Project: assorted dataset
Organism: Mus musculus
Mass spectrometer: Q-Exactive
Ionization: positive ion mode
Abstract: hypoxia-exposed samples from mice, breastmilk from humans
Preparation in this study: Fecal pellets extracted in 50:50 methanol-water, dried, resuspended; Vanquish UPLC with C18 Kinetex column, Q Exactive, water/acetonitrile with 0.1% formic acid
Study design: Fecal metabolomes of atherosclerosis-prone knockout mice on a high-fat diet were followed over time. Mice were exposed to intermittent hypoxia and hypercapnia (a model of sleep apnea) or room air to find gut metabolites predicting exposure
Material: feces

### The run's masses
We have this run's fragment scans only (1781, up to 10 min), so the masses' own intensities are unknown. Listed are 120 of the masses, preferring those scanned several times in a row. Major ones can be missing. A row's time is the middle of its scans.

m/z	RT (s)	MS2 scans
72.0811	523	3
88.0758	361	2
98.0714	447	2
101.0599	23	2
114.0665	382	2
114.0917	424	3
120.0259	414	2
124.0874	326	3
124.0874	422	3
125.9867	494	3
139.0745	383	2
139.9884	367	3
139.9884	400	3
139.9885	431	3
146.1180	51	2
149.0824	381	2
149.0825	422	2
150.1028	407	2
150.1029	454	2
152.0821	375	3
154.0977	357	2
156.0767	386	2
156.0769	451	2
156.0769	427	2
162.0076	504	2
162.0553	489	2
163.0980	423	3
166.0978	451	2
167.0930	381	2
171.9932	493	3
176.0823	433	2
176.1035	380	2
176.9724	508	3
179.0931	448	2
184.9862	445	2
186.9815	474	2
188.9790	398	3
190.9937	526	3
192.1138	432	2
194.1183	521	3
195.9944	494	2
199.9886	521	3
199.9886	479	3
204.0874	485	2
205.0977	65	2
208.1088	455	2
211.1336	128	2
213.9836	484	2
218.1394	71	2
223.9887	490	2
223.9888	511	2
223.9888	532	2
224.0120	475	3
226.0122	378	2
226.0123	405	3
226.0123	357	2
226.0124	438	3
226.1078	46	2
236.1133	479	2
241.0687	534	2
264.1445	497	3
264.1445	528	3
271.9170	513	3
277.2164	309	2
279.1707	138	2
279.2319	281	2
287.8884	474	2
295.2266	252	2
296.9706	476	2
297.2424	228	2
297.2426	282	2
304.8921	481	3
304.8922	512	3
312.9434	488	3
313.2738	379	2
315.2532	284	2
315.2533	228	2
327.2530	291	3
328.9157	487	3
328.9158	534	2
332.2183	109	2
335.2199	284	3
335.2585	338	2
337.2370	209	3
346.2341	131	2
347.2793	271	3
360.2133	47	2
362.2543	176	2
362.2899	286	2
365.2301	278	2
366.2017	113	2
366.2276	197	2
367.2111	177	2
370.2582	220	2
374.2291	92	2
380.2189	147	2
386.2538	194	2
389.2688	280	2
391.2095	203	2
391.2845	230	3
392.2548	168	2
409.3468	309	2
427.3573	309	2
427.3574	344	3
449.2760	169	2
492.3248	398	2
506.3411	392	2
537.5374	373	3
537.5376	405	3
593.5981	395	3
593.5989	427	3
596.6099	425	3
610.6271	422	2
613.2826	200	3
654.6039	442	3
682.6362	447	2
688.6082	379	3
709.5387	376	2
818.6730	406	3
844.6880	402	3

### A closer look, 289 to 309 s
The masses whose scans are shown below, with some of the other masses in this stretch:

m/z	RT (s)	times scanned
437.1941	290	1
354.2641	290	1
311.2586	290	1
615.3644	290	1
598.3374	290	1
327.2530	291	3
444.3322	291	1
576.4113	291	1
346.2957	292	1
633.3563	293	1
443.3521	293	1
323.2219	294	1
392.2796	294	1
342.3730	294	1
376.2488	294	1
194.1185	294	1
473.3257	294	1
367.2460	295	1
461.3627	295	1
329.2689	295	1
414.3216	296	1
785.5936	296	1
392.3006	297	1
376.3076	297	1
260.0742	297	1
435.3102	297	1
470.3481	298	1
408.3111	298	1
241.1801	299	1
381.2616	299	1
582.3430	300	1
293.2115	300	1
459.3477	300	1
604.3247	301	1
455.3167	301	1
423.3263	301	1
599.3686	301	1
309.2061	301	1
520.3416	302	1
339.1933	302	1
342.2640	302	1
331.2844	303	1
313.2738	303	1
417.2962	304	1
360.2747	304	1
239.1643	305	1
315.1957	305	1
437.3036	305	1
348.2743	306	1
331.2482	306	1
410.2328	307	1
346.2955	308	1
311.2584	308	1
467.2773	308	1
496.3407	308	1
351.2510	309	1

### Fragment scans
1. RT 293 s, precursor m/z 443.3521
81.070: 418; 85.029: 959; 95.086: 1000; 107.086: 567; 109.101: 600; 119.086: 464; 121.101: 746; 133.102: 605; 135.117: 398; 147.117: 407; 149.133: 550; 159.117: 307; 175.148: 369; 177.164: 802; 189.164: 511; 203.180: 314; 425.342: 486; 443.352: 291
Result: C29H47O3+; most likely C29H46O3 as [M+H]+. No structure assigned. Estimated probability 0.79.
Assigned peaks: m/z 81.070 C6H9+; m/z 85.029 C4H5O2+; m/z 95.086 C7H11+; m/z 107.086 C8H11+; m/z 109.101 C8H13+; m/z 119.086 C9H11+; m/z 133.102 C10H13+; m/z 135.117 C10H15+; m/z 147.117 C11H15+; m/z 149.133 C11H17+; m/z 159.117 C12H15+; m/z 175.148 C13H19+; m/z 177.164 C13H21+; m/z 189.164 C14H21+; m/z 203.180 C15H23+; m/z 425.342 C29H45O2+ loss of H2O; m/z 443.352 C29H47O3+ (precursor)

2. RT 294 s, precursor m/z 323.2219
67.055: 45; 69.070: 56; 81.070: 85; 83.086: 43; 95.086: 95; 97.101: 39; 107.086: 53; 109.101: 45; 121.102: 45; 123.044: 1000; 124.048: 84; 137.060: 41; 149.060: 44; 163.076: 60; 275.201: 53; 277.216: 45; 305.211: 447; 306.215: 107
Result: Ion formula C19H31O4+; adduct and structure open. Estimated probability 1.00.
Assigned peaks: m/z 67.055 C5H7+; m/z 69.070 C5H9+; m/z 81.070 C6H9+; m/z 83.086 C6H11+; m/z 95.086 C7H11+; m/z 107.086 C8H11+; m/z 109.101 C8H13+; m/z 123.044 C7H7O2+; m/z 137.060 C8H9O2+; m/z 149.060 C9H9O2+; m/z 163.076 C10H11O2+; m/z 275.201 C18H27O2+ loss of CH4O2; m/z 277.216 C18H29O2+ loss of CH2O2; m/z 305.211 C19H29O3+ loss of H2O

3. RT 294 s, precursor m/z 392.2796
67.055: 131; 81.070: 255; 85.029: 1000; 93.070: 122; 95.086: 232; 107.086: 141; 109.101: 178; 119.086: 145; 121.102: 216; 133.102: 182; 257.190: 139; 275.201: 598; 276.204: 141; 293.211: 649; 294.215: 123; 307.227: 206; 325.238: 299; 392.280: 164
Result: Ion formula probably C23H38NO4+. Estimated probability 0.77.
Assigned peaks: m/z 67.055 C5H7+; m/z 81.070 C6H9+; m/z 85.029 C4H5O2+; m/z 93.070 C7H9+; m/z 95.086 C7H11+; m/z 107.086 C8H11+; m/z 109.101 C8H13+; m/z 119.086 C9H11+; m/z 133.102 C10H13+; m/z 257.190 C18H25O+; m/z 275.201 C18H27O2+; m/z 293.211 C18H29O3+ loss of C5H9NO; m/z 307.227 C19H31O3+ loss of C4H7NO; m/z 325.238 C19H33O4+ loss of C4H5N; m/z 392.280 C23H38NO4+ (precursor)

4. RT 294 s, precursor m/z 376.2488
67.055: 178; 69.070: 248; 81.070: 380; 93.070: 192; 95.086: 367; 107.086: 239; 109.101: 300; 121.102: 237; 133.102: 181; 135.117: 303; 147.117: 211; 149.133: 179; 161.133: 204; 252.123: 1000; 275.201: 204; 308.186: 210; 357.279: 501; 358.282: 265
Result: Ion formula C22H34NO4+; adduct and structure open. This scan alone may not settle the call. Estimated probability 0.95.
Assigned peaks: m/z 67.055 C5H7+; m/z 69.070 C5H9+; m/z 81.070 C6H9+; m/z 93.070 C7H9+; m/z 95.086 C7H11+; m/z 107.086 C8H11+; m/z 109.101 C8H13+; m/z 133.102 C10H13+; m/z 135.117 C10H15+; m/z 147.117 C11H15+; m/z 149.133 C11H17+; m/z 161.133 C12H17+; m/z 252.123 C13H18NO4+; m/z 275.201 C18H27O2+; m/z 308.186 C17H26NO4+ loss of C5H8

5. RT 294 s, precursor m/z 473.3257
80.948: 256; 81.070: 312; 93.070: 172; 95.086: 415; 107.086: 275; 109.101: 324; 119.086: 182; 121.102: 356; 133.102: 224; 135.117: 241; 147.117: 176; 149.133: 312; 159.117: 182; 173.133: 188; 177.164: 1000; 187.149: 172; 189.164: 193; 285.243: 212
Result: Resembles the [M+H]+ spectrum of Enoxolone (CC1(C(=O)O)CCC2(C)CCC3(C)C(=C2C1)CC(=O)C1C2(C)CCC(O)C(C)(C)C2CCC13C, m/z 471.3469); the precursor differs by +O -CH2. 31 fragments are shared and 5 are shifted. Ion C29H45O5+, neutral C29H44O5. The formula is firmer than the structure.
Assigned peaks: m/z 81.070 C6H9+; m/z 93.070 C7H9+; m/z 95.086 C7H11+; m/z 107.086 C8H11+; m/z 109.101 C8H13+; m/z 119.086 C9H11+; m/z 133.102 C10H13+; m/z 135.117 C10H15+; m/z 147.117 C11H15+; m/z 149.133 C11H17+; m/z 159.117 C12H15+; m/z 173.133 C13H17+; m/z 177.164 C13H21+; m/z 187.149 C14H19+; m/z 189.164 C14H21+

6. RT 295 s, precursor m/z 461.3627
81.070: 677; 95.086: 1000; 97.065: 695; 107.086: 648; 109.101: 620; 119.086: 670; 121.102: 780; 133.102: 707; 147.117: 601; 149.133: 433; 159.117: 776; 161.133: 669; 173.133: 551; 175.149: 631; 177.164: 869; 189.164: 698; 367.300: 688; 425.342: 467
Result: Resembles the [M+H-H2O]+ spectrum of Panaxatriol (CC1(C)CCCC(C)(C2CCC3(C)C2C(O)CC2C4(C)CCC(O)C(C)(C)C4C(O)CC23C)O1, m/z 459.3833); the precursor differs by +O -CH2. 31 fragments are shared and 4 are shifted. Ion formula C29H49O4+. The scaffold is a hypothesis.
Assigned peaks: m/z 81.070 C6H9+; m/z 95.086 C7H11+; m/z 97.065 C6H9O+; m/z 107.086 C8H11+; m/z 109.101 C8H13+; m/z 119.086 C9H11+; m/z 133.102 C10H13+; m/z 147.117 C11H15+; m/z 149.133 C11H17+; m/z 159.117 C12H15+; m/z 161.133 C12H17+; m/z 173.133 C13H17+; m/z 175.149 C13H19+; m/z 177.164 C13H21+; m/z 189.164 C14H21+; m/z 425.342 C29H45O2+ loss of 2 H2O

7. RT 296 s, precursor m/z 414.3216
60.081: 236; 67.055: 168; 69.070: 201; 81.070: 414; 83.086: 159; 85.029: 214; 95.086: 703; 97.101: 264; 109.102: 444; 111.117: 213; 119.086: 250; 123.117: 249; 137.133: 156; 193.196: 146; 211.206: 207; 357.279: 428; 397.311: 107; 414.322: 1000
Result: Ion formula C23H44NO5+; adduct and structure open. Estimated probability 0.91.
Assigned peaks: m/z 60.081 C3H10N+; m/z 67.055 C5H7+; m/z 69.070 C5H9+; m/z 81.070 C6H9+; m/z 83.086 C6H11+; m/z 85.029 C4H5O2+; m/z 95.086 C7H11+; m/z 97.101 C7H13+; m/z 109.102 C8H13+; m/z 111.117 C8H15+; m/z 119.086 C9H11+; m/z 123.117 C9H15+; m/z 137.133 C10H17+; m/z 193.196 C14H25+; m/z 211.206 C14H27O+; m/z 414.322 C23H44NO5+ (precursor)

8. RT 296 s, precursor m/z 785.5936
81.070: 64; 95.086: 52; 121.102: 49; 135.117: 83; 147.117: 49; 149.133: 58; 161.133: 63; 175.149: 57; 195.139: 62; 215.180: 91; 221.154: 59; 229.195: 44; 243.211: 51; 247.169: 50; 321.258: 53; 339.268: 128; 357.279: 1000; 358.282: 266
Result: Ion formula C48H81O8+; adduct and structure open. Estimated probability 1.00.
Assigned peaks: m/z 81.070 C6H9+; m/z 95.086 C7H11+; m/z 135.117 C10H15+; m/z 147.117 C11H15+; m/z 149.133 C11H17+; m/z 161.133 C12H17+; m/z 175.149 C13H19+; m/z 195.139 C12H19O2+; m/z 215.180 C16H23+; m/z 221.154 C14H21O2+; m/z 229.195 C17H25+; m/z 243.211 C18H27+; m/z 247.169 C16H23O2+; m/z 321.258 C24H33+; m/z 339.268 C24H35O+; m/z 357.279 C24H37O2+

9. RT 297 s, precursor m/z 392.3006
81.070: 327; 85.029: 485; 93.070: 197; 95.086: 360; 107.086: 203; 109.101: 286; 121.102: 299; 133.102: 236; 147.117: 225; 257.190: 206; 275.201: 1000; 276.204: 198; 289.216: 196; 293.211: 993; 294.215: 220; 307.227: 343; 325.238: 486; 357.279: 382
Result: C20H42NO6+; most likely C20H38O6 as [M+NH4]+. No structure assigned. Estimated probability 0.98.
Candidates for C20H38O6 [M+NH4]+, with the chance of each: Dimethyl (+/-)-phloionate, COC(=O)CCCCCCCC(O)C(O)CCCCCCCC(=O)OC: 0.20; other: 0.80
Assigned peaks: m/z 81.070 C6H9+; m/z 85.029 C4H5O2+; m/z 93.070 C7H9+; m/z 95.086 C7H11+; m/z 107.086 C8H11+; m/z 109.101 C8H13+; m/z 133.102 C10H13+; m/z 147.117 C11H15+; m/z 275.201 C18H27O2+; m/z 289.216 C19H29O2+; m/z 293.211 C18H29O3+; m/z 307.227 C19H31O3+; m/z 325.238 C19H33O4+

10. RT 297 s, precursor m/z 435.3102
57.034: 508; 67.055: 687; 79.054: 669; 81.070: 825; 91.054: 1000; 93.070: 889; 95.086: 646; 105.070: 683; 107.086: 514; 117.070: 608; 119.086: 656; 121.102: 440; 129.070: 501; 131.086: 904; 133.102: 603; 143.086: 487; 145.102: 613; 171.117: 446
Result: Ion formula probably C26H43O5+. Estimated probability 0.79.
Assigned peaks: m/z 57.034 C3H5O+; m/z 67.055 C5H7+; m/z 79.054 C6H7+; m/z 81.070 C6H9+; m/z 91.054 C7H7+; m/z 93.070 C7H9+; m/z 95.086 C7H11+; m/z 105.070 C8H9+; m/z 107.086 C8H11+; m/z 117.070 C9H9+; m/z 119.086 C9H11+; m/z 129.070 C10H9+; m/z 131.086 C10H11+; m/z 133.102 C10H13+; m/z 143.086 C11H11+; m/z 145.102 C11H13+; m/z 171.117 C13H15+

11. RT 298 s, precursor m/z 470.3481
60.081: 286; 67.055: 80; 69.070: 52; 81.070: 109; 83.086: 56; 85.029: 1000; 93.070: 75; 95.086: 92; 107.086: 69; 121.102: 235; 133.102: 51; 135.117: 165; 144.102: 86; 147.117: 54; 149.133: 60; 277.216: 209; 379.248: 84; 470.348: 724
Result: acylcarnitine; CAR 19:2;O2; C26H47NO6; [M+H]+. The places of the oxygens and of any double bond are not determined.
Assigned peaks: m/z 60.081 C3H10N+; m/z 67.055 C5H7+; m/z 69.070 C5H9+; m/z 81.070 C6H9+; m/z 83.086 C6H11+; m/z 85.029 C4H5O2+; m/z 93.070 C7H9+; m/z 95.086 C7H11+; m/z 107.086 C8H11+; m/z 133.102 C10H13+; m/z 135.117 C10H15+; m/z 144.102 C7H14NO2+; m/z 147.117 C11H15+; m/z 149.133 C11H17+; m/z 277.216 C18H29O2+; m/z 470.348 C26H48NO6+ (precursor)

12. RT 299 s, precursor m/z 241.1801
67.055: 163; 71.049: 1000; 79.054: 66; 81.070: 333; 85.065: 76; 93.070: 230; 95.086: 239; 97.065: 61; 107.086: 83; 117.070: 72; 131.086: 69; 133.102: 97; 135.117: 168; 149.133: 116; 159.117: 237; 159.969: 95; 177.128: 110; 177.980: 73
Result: Ion formula C14H25O3+; adduct and structure open. Estimated probability 0.99.
Assigned peaks: m/z 67.055 C5H7+; m/z 71.049 C4H7O+; m/z 79.054 C6H7+; m/z 81.070 C6H9+; m/z 85.065 C5H9O+; m/z 93.070 C7H9+; m/z 95.086 C7H11+; m/z 97.065 C6H9O+; m/z 107.086 C8H11+; m/z 117.070 C9H9+; m/z 131.086 C10H11+; m/z 135.117 C10H15+; m/z 149.133 C11H17+ loss of C3H8O3; m/z 159.117 C12H15+; m/z 177.128 C12H17O+

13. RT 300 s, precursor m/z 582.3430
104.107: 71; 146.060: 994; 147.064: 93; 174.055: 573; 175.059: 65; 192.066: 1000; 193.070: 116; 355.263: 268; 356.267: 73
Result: C34H48NO7+; most likely C34H47NO7 as [M+H]+. No structure assigned. Estimated probability 0.96.
Candidates for C34H47NO7 [M+H]+, with the chance of each: CC(CCC(=O)O)C1CCC2C3C(O)CC4CC(OC(=O)CC5C(=O)Nc6ccccc65)CCC4(C)C3CC(O)C12C (in silico): 0.17; other: 0.83
Assigned peaks: m/z 104.107 C5H14NO+; m/z 146.060 C9H8NO+; m/z 174.055 C10H8NO2+; m/z 192.066 C10H10NO3+; m/z 355.263 C24H35O2+

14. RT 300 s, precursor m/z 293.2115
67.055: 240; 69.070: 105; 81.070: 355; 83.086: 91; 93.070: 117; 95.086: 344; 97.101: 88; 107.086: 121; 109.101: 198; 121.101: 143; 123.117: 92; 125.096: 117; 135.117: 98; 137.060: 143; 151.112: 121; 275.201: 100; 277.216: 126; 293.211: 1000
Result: Ion formula C18H29O3+; adduct and structure open. Estimated probability 1.00.
Assigned peaks: m/z 67.055 C5H7+; m/z 69.070 C5H9+; m/z 81.070 C6H9+; m/z 83.086 C6H11+; m/z 93.070 C7H9+; m/z 95.086 C7H11+; m/z 97.101 C7H13+; m/z 107.086 C8H11+; m/z 109.101 C8H13+; m/z 123.117 C9H15+; m/z 125.096 C8H13O+; m/z 135.117 C10H15+; m/z 137.060 C8H9O2+; m/z 151.112 C10H15O+; m/z 275.201 C18H27O2+ loss of H2O; m/z 293.211 C18H29O3+ (precursor)

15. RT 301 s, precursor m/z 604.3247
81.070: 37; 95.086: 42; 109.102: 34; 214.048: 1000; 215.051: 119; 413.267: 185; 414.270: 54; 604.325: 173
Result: Appears at about the same time as scan 13, and together they fit one molecule, C34H47NO7, as [M+H]+ there and [M+Na]+ here. The ion is then C34H47NNaO7+.
Assigned peaks: m/z 95.086 C7H11+; m/z 214.048 C10H9NNaO3+; m/z 413.267 C24H38NaO4+; m/z 604.325 C34H47NNaO7+ (precursor)

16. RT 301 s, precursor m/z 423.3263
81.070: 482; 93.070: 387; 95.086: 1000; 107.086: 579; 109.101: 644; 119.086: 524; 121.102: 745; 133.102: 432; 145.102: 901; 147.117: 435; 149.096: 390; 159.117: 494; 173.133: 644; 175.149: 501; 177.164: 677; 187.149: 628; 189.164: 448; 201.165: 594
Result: Ion formula C29H43O2+; adduct and structure open. Estimated probability 0.92.
Assigned peaks: m/z 81.070 C6H9+; m/z 93.070 C7H9+; m/z 95.086 C7H11+; m/z 107.086 C8H11+; m/z 109.101 C8H13+; m/z 119.086 C9H11+; m/z 133.102 C10H13+; m/z 145.102 C11H13+; m/z 147.117 C11H15+; m/z 149.096 C10H13O+; m/z 159.117 C12H15+; m/z 173.133 C13H17+; m/z 175.149 C13H19+; m/z 177.164 C13H21+; m/z 187.149 C14H19+; m/z 189.164 C14H21+; m/z 201.165 C15H21+

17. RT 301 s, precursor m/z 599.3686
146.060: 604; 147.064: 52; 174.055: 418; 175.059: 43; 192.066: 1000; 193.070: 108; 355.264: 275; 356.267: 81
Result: Elutes with scan 13, and the two masses fit one molecule, C34H47NO7, as [M+H]+ there and [M+NH4]+ here. So this ion is probably C34H51N2O7+.
Candidates for C34H47NO7 [M+NH4]+, with the chance of each: CC(CCC(=O)O)C1CCC2C3C(O)CC4CC(OC(=O)CC5C(=O)Nc6ccccc65)CCC4(C)C3CC(O)C12C (in silico): 0.15; other: 0.85
Assigned peaks: m/z 146.060 C9H8NO+; m/z 174.055 C10H8NO2+; m/z 192.066 C10H10NO3+; m/z 355.264 C24H35O2+

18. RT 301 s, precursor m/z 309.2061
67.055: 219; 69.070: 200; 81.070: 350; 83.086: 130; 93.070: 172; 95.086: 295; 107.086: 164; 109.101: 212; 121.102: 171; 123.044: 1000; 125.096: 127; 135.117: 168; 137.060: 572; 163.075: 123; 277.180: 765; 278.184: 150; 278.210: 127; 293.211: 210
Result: Ion formula C18H29O4+; adduct and structure open. Estimated probability 0.99.
Assigned peaks: m/z 67.055 C5H7+; m/z 69.070 C5H9+; m/z 81.070 C6H9+; m/z 83.086 C6H11+; m/z 93.070 C7H9+; m/z 95.086 C7H11+; m/z 107.086 C8H11+; m/z 109.101 C8H13+; m/z 123.044 C7H7O2+; m/z 125.096 C8H13O+; m/z 135.117 C10H15+; m/z 137.060 C8H9O2+; m/z 163.075 C10H11O2+; m/z 277.180 C17H25O3+ loss of CH4O

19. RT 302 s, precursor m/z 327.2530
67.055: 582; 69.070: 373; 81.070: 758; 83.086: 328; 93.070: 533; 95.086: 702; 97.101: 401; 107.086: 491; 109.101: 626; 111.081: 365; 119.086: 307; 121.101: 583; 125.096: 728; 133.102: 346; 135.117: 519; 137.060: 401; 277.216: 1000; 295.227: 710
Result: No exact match. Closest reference: FA 18:1;O methyl ester ([M+H-H2O]+ 295.2632), shifted by +31.9898 (+O2). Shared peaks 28, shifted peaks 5. Ion formula C19H35O4+. Suggests two more oxygens. The link is tentative.
Assigned peaks: m/z 67.055 C5H7+; m/z 69.070 C5H9+; m/z 81.070 C6H9+; m/z 83.086 C6H11+; m/z 93.070 C7H9+; m/z 95.086 C7H11+; m/z 97.101 C7H13+; m/z 107.086 C8H11+; m/z 109.101 C8H13+; m/z 111.081 C7H11O+; m/z 119.086 C9H11+; m/z 125.096 C8H13O+; m/z 133.102 C10H13+; m/z 135.117 C10H15+; m/z 137.060 C8H9O2+; m/z 277.216 C18H29O2+; m/z 295.227 C18H31O3+ loss of CH4O

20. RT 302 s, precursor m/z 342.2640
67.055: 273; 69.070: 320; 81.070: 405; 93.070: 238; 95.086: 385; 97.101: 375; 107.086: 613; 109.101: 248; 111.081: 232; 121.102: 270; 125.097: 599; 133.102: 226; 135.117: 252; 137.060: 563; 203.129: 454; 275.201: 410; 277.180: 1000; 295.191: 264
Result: C19H36NO4+; most likely C19H32O4 as [M+NH4]+. No structure assigned. Estimated probability 0.83.
Assigned peaks: m/z 67.055 C5H7+; m/z 69.070 C5H9+; m/z 81.070 C6H9+; m/z 93.070 C7H9+; m/z 95.086 C7H11+; m/z 97.101 C7H13+; m/z 107.086 C8H11+; m/z 109.101 C8H13+; m/z 111.081 C7H11O+; m/z 125.097 C8H13O+; m/z 133.102 C10H13+; m/z 135.117 C10H15+; m/z 137.060 C8H9O2+; m/z 203.129 C10H19O4+; m/z 275.201 C18H27O2+

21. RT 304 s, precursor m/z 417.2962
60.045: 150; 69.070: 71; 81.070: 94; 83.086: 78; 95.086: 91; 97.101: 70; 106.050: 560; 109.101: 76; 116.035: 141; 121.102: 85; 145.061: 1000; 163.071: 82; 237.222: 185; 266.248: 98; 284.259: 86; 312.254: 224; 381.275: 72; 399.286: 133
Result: C21H41N2O6+; most likely C21H40N2O6 as [M+H]+. No structure assigned. Estimated probability 0.98.
Candidates for C21H40N2O6 [M+H]+, with the chance of each: CCCCCCCCCCCCCC(O)CC(=O)NCC(=O)NC(CO)C(=O)O (in silico): 0.15; CC(C)CCCCCCCCCCC(O)CC(=O)NCC(=O)NC(CO)C(=O)O (in silico): 0.06; other: 0.79
Assigned peaks: m/z 60.045 C2H6NO+; m/z 69.070 C5H9+; m/z 81.070 C6H9+; m/z 83.086 C6H11+; m/z 95.086 C7H11+; m/z 97.101 C7H13+; m/z 106.050 C3H8NO3+; m/z 109.101 C8H13+; m/z 116.035 C4H6NO3+; m/z 145.061 C5H9N2O3+; m/z 163.071 C5H11N2O4+; m/z 237.222 C16H29O+; m/z 266.248 C17H32NO+; m/z 284.259 C17H34NO2+; m/z 312.254 C18H34NO3+; m/z 381.275 C21H37N2O4+ loss of 2 H2O; m/z 399.286 C21H39N2O5+ loss of H2O

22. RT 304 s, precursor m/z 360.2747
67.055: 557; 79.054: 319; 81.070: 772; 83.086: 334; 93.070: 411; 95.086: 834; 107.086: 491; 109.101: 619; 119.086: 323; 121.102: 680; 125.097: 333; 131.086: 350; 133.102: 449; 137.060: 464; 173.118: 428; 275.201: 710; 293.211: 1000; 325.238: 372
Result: Ion formula C19H38NO5+; adduct and structure open. Estimated probability 1.00.
Assigned peaks: m/z 67.055 C5H7+; m/z 79.054 C6H7+; m/z 81.070 C6H9+; m/z 83.086 C6H11+; m/z 93.070 C7H9+; m/z 95.086 C7H11+; m/z 107.086 C8H11+; m/z 109.101 C8H13+; m/z 119.086 C9H11+; m/z 125.097 C8H13O+; m/z 131.086 C10H11+; m/z 133.102 C10H13+; m/z 137.060 C8H9O2+; m/z 173.118 C9H17O3+; m/z 275.201 C18H27O2+; m/z 293.211 C18H29O3+; m/z 325.238 C19H33O4+ loss of H2O + NH3

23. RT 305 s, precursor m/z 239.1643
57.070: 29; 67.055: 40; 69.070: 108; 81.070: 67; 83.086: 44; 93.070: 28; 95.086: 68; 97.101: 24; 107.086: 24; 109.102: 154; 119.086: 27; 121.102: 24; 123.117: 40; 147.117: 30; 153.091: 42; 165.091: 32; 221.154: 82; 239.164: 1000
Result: Ion formula C14H23O3+; adduct and structure open. Estimated probability 1.00.
Assigned peaks: m/z 57.070 C4H9+; m/z 67.055 C5H7+; m/z 69.070 C5H9+; m/z 81.070 C6H9+; m/z 83.086 C6H11+; m/z 93.070 C7H9+; m/z 95.086 C7H11+; m/z 97.101 C7H13+; m/z 107.086 C8H11+; m/z 109.102 C8H13+; m/z 119.086 C9H11+; m/z 123.117 C9H15+; m/z 147.117 C11H15+ loss of C3H8O3; m/z 153.091 C9H13O2+ loss of C5H10O; m/z 165.091 C10H13O2+ loss of C4H10O; m/z 221.154 C14H21O2+ loss of H2O; m/z 239.164 C14H23O3+ (precursor)

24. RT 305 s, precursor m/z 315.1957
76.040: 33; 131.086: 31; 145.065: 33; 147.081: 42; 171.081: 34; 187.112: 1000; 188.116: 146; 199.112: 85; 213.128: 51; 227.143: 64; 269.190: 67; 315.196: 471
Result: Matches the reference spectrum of 1,4a-dimethyl-9-oxo-7-propan-2-yl-3,4,10,10a-tetrahydro-2H-phenanthrene-1-carboxylic acid. Formula C20H26O3, ion [M+H]+, structure CC(C)c1ccc2c(c1)C(=O)CC1C(C)(C(=O)O)CCCC21C.
Assigned peaks: m/z 131.086 C10H11+; m/z 145.065 C10H9O+; m/z 147.081 C10H11O+; m/z 171.081 C12H11O+; m/z 187.112 C13H15O+; m/z 199.112 C14H15O+; m/z 213.128 C15H17O+; m/z 227.143 C16H19O+ loss of C4H8O2; m/z 269.190 C19H25O+ loss of CH2O2; m/z 315.196 C20H27O3+ (precursor)

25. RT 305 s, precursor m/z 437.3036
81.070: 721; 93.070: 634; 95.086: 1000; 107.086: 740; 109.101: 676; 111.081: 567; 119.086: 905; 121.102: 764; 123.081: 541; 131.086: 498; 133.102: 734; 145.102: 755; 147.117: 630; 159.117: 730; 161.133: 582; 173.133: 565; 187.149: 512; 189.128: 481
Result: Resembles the [M+H-H2O]+ spectrum of enoxolone (CC1(C(=O)O)CCC2(C)CCC3(C)C(=CC(=O)C4C5(C)CCC(O)C(C)(C)C5CCC43C)C2C1, m/z 453.3363); the precursor differs by -CH4. (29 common, 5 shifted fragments) That gives C29H41O3+. The formula is firmer than the structure.
Assigned peaks: m/z 81.070 C6H9+; m/z 93.070 C7H9+; m/z 95.086 C7H11+; m/z 107.086 C8H11+; m/z 109.101 C8H13+; m/z 119.086 C9H11+; m/z 131.086 C10H11+; m/z 133.102 C10H13+; m/z 145.102 C11H13+; m/z 147.117 C11H15+; m/z 159.117 C12H15+; m/z 161.133 C12H17+; m/z 173.133 C13H17+; m/z 187.149 C14H19+

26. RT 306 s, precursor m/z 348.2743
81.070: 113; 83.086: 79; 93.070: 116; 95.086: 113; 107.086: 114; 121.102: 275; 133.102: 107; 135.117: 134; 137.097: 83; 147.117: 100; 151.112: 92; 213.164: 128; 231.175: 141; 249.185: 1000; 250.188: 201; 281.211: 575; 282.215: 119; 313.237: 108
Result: C18H38NO5+; most likely C18H34O5 as [M+NH4]+. No structure assigned. Estimated probability 0.96.
Candidates for C18H34O5 [M+NH4]+, with the chance of each: COC(=O)CCCCCCCC(O)CCCCCCC(=O)OC (in silico): 0.11; COC(=O)CCCCCCCCC(O)CCCCCC(=O)OC (in silico): 0.03; other: 0.86
Assigned peaks: m/z 81.070 C6H9+; m/z 83.086 C6H11+; m/z 93.070 C7H9+; m/z 95.086 C7H11+; m/z 107.086 C8H11+; m/z 133.102 C10H13+; m/z 135.117 C10H15+; m/z 137.097 C9H13O+; m/z 147.117 C11H15+; m/z 151.112 C10H15O+; m/z 231.175 C16H23O+; m/z 249.185 C16H25O2+; m/z 281.211 C17H29O3+; m/z 313.237 C18H33O4+ loss of H2O + NH3

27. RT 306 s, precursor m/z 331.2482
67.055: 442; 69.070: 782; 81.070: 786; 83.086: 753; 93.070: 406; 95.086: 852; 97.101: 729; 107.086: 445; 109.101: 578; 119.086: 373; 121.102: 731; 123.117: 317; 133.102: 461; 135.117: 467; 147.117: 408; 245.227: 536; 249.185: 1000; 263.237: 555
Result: Elutes with scan 26, and together they fit one molecule, C18H34O5, as [M+NH4]+ there and [M+H]+ here. So this ion is probably C18H35O5+.
Assigned peaks: m/z 67.055 C5H7+; m/z 69.070 C5H9+; m/z 81.070 C6H9+; m/z 83.086 C6H11+; m/z 93.070 C7H9+; m/z 95.086 C7H11+; m/z 97.101 C7H13+; m/z 107.086 C8H11+; m/z 109.101 C8H13+; m/z 119.086 C9H11+; m/z 123.117 C9H15+; m/z 133.102 C10H13+; m/z 135.117 C10H15+; m/z 147.117 C11H15+

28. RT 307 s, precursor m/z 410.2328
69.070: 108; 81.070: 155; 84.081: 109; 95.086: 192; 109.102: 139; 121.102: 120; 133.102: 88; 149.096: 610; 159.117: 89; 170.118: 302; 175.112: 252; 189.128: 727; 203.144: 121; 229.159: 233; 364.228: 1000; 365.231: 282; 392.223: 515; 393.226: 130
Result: Ion formula C25H32NO4+; adduct and structure open. Estimated probability 0.98.
Assigned peaks: m/z 69.070 C5H9+; m/z 81.070 C6H9+; m/z 84.081 C5H10N+; m/z 95.086 C7H11+; m/z 109.102 C8H13+; m/z 133.102 C10H13+; m/z 149.096 C10H13O+; m/z 159.117 C12H15+; m/z 170.118 C9H16NO2+; m/z 175.112 C12H15O+; m/z 189.128 C13H17O+; m/z 203.144 C14H19O+; m/z 229.159 C16H21O+; m/z 364.228 C24H30NO2+ loss of CH2O2; m/z 392.223 C25H30NO3+ loss of H2O

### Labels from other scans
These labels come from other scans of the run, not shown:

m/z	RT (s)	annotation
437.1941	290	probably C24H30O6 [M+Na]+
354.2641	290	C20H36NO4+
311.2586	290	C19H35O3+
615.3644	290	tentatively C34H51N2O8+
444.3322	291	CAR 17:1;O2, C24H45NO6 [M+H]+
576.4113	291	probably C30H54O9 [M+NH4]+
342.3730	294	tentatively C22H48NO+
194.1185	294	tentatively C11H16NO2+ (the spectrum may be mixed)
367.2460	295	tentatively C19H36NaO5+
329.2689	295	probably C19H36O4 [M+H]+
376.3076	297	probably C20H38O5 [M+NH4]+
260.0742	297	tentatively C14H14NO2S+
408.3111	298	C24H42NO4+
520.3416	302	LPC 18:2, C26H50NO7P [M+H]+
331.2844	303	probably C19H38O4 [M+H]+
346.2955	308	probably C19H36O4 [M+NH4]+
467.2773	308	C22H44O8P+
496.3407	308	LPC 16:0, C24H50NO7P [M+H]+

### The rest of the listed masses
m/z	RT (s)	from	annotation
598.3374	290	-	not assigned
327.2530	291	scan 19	C19H35O4+
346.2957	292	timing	probably [M+NH4]+ of the molecule that gives 329.2689 (C19H36O4)
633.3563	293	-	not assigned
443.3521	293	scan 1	probably C29H46O3 [M+H]+
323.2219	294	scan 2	C19H31O4+
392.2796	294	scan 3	tentatively C23H38NO4+
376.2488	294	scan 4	probably C22H34NO4+
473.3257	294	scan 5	probably C29H44O5 [M+H]+
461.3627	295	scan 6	C29H49O4+
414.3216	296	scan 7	C23H44NO5+
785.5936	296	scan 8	C48H81O8+
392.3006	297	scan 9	probably C20H38O6 [M+NH4]+
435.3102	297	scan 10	tentatively C26H43O5+
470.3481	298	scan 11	CAR 19:2;O2, C26H47NO6 [M+H]+
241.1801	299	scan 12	C14H25O3+
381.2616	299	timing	probably [M+Na]+ of the molecule that gives 376.3076 (C20H38O5)
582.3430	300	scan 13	probably C34H47NO7 [M+H]+
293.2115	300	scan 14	C18H29O3+
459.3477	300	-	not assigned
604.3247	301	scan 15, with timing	probably [M+Na]+ of the molecule that gives 582.3430 (C34H47NO7)
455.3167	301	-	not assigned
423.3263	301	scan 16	C29H43O2+
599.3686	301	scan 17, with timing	probably [M+NH4]+ of the molecule that gives 582.3430 (C34H47NO7)
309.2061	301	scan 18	C18H29O4+
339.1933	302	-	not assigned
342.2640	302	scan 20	probably C19H32O4 [M+NH4]+
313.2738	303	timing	probably [M+H-H2O]+ of the molecule that gives 331.2844 (C19H38O4)
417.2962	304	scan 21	probably C21H40N2O6 [M+H]+
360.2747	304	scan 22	C19H38NO5+
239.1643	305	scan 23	C14H23O3+
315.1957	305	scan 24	putatively 1,4a-dimethyl-9-oxo-7-propan-2-yl-3,4,10,10a-tetrahydro-2H-phenanthrene-1-carboxylic acid, C20H26O3 [M+H]+
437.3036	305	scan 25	C29H41O3+
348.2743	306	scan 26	probably C18H34O5 [M+NH4]+
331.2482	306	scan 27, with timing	probably [M+H]+ of the molecule that gives 348.2743 (C18H34O5)
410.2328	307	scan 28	C25H32NO4+
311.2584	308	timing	probably [M+H-H2O]+ of the molecule that gives 346.2955 (C19H36O4)
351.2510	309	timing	probably [M+Na]+ of the molecule that gives 346.2955 (C19H36O4)

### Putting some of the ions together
- At 295 s, 2 masses probably come from one molecule, C19H36O4: 329.2689 [M+H]+ and 346.2957 [M+NH4]+.
- At 297 s, 2 masses probably come from one molecule, C20H38O5: 376.3076 [M+NH4]+ and 381.2616 [M+Na]+.
- At 300 s, 3 masses probably come from one molecule, C34H47NO7: 582.3430 [M+H]+, 604.3247 [M+Na]+ and 599.3686 [M+NH4]+.
- At 303 s, 2 masses probably come from one molecule, C19H38O4: 331.2844 [M+H]+ and 313.2738 [M+H-H2O]+.
- At 306 s, 2 masses probably come from one molecule, C18H34O5: 348.2743 [M+NH4]+ and 331.2482 [M+H]+.
- At 308 s, 3 masses probably come from one molecule, C19H36O4: 346.2955 [M+NH4]+, 351.2510 [M+Na]+ and 311.2584 [M+H-H2O]+.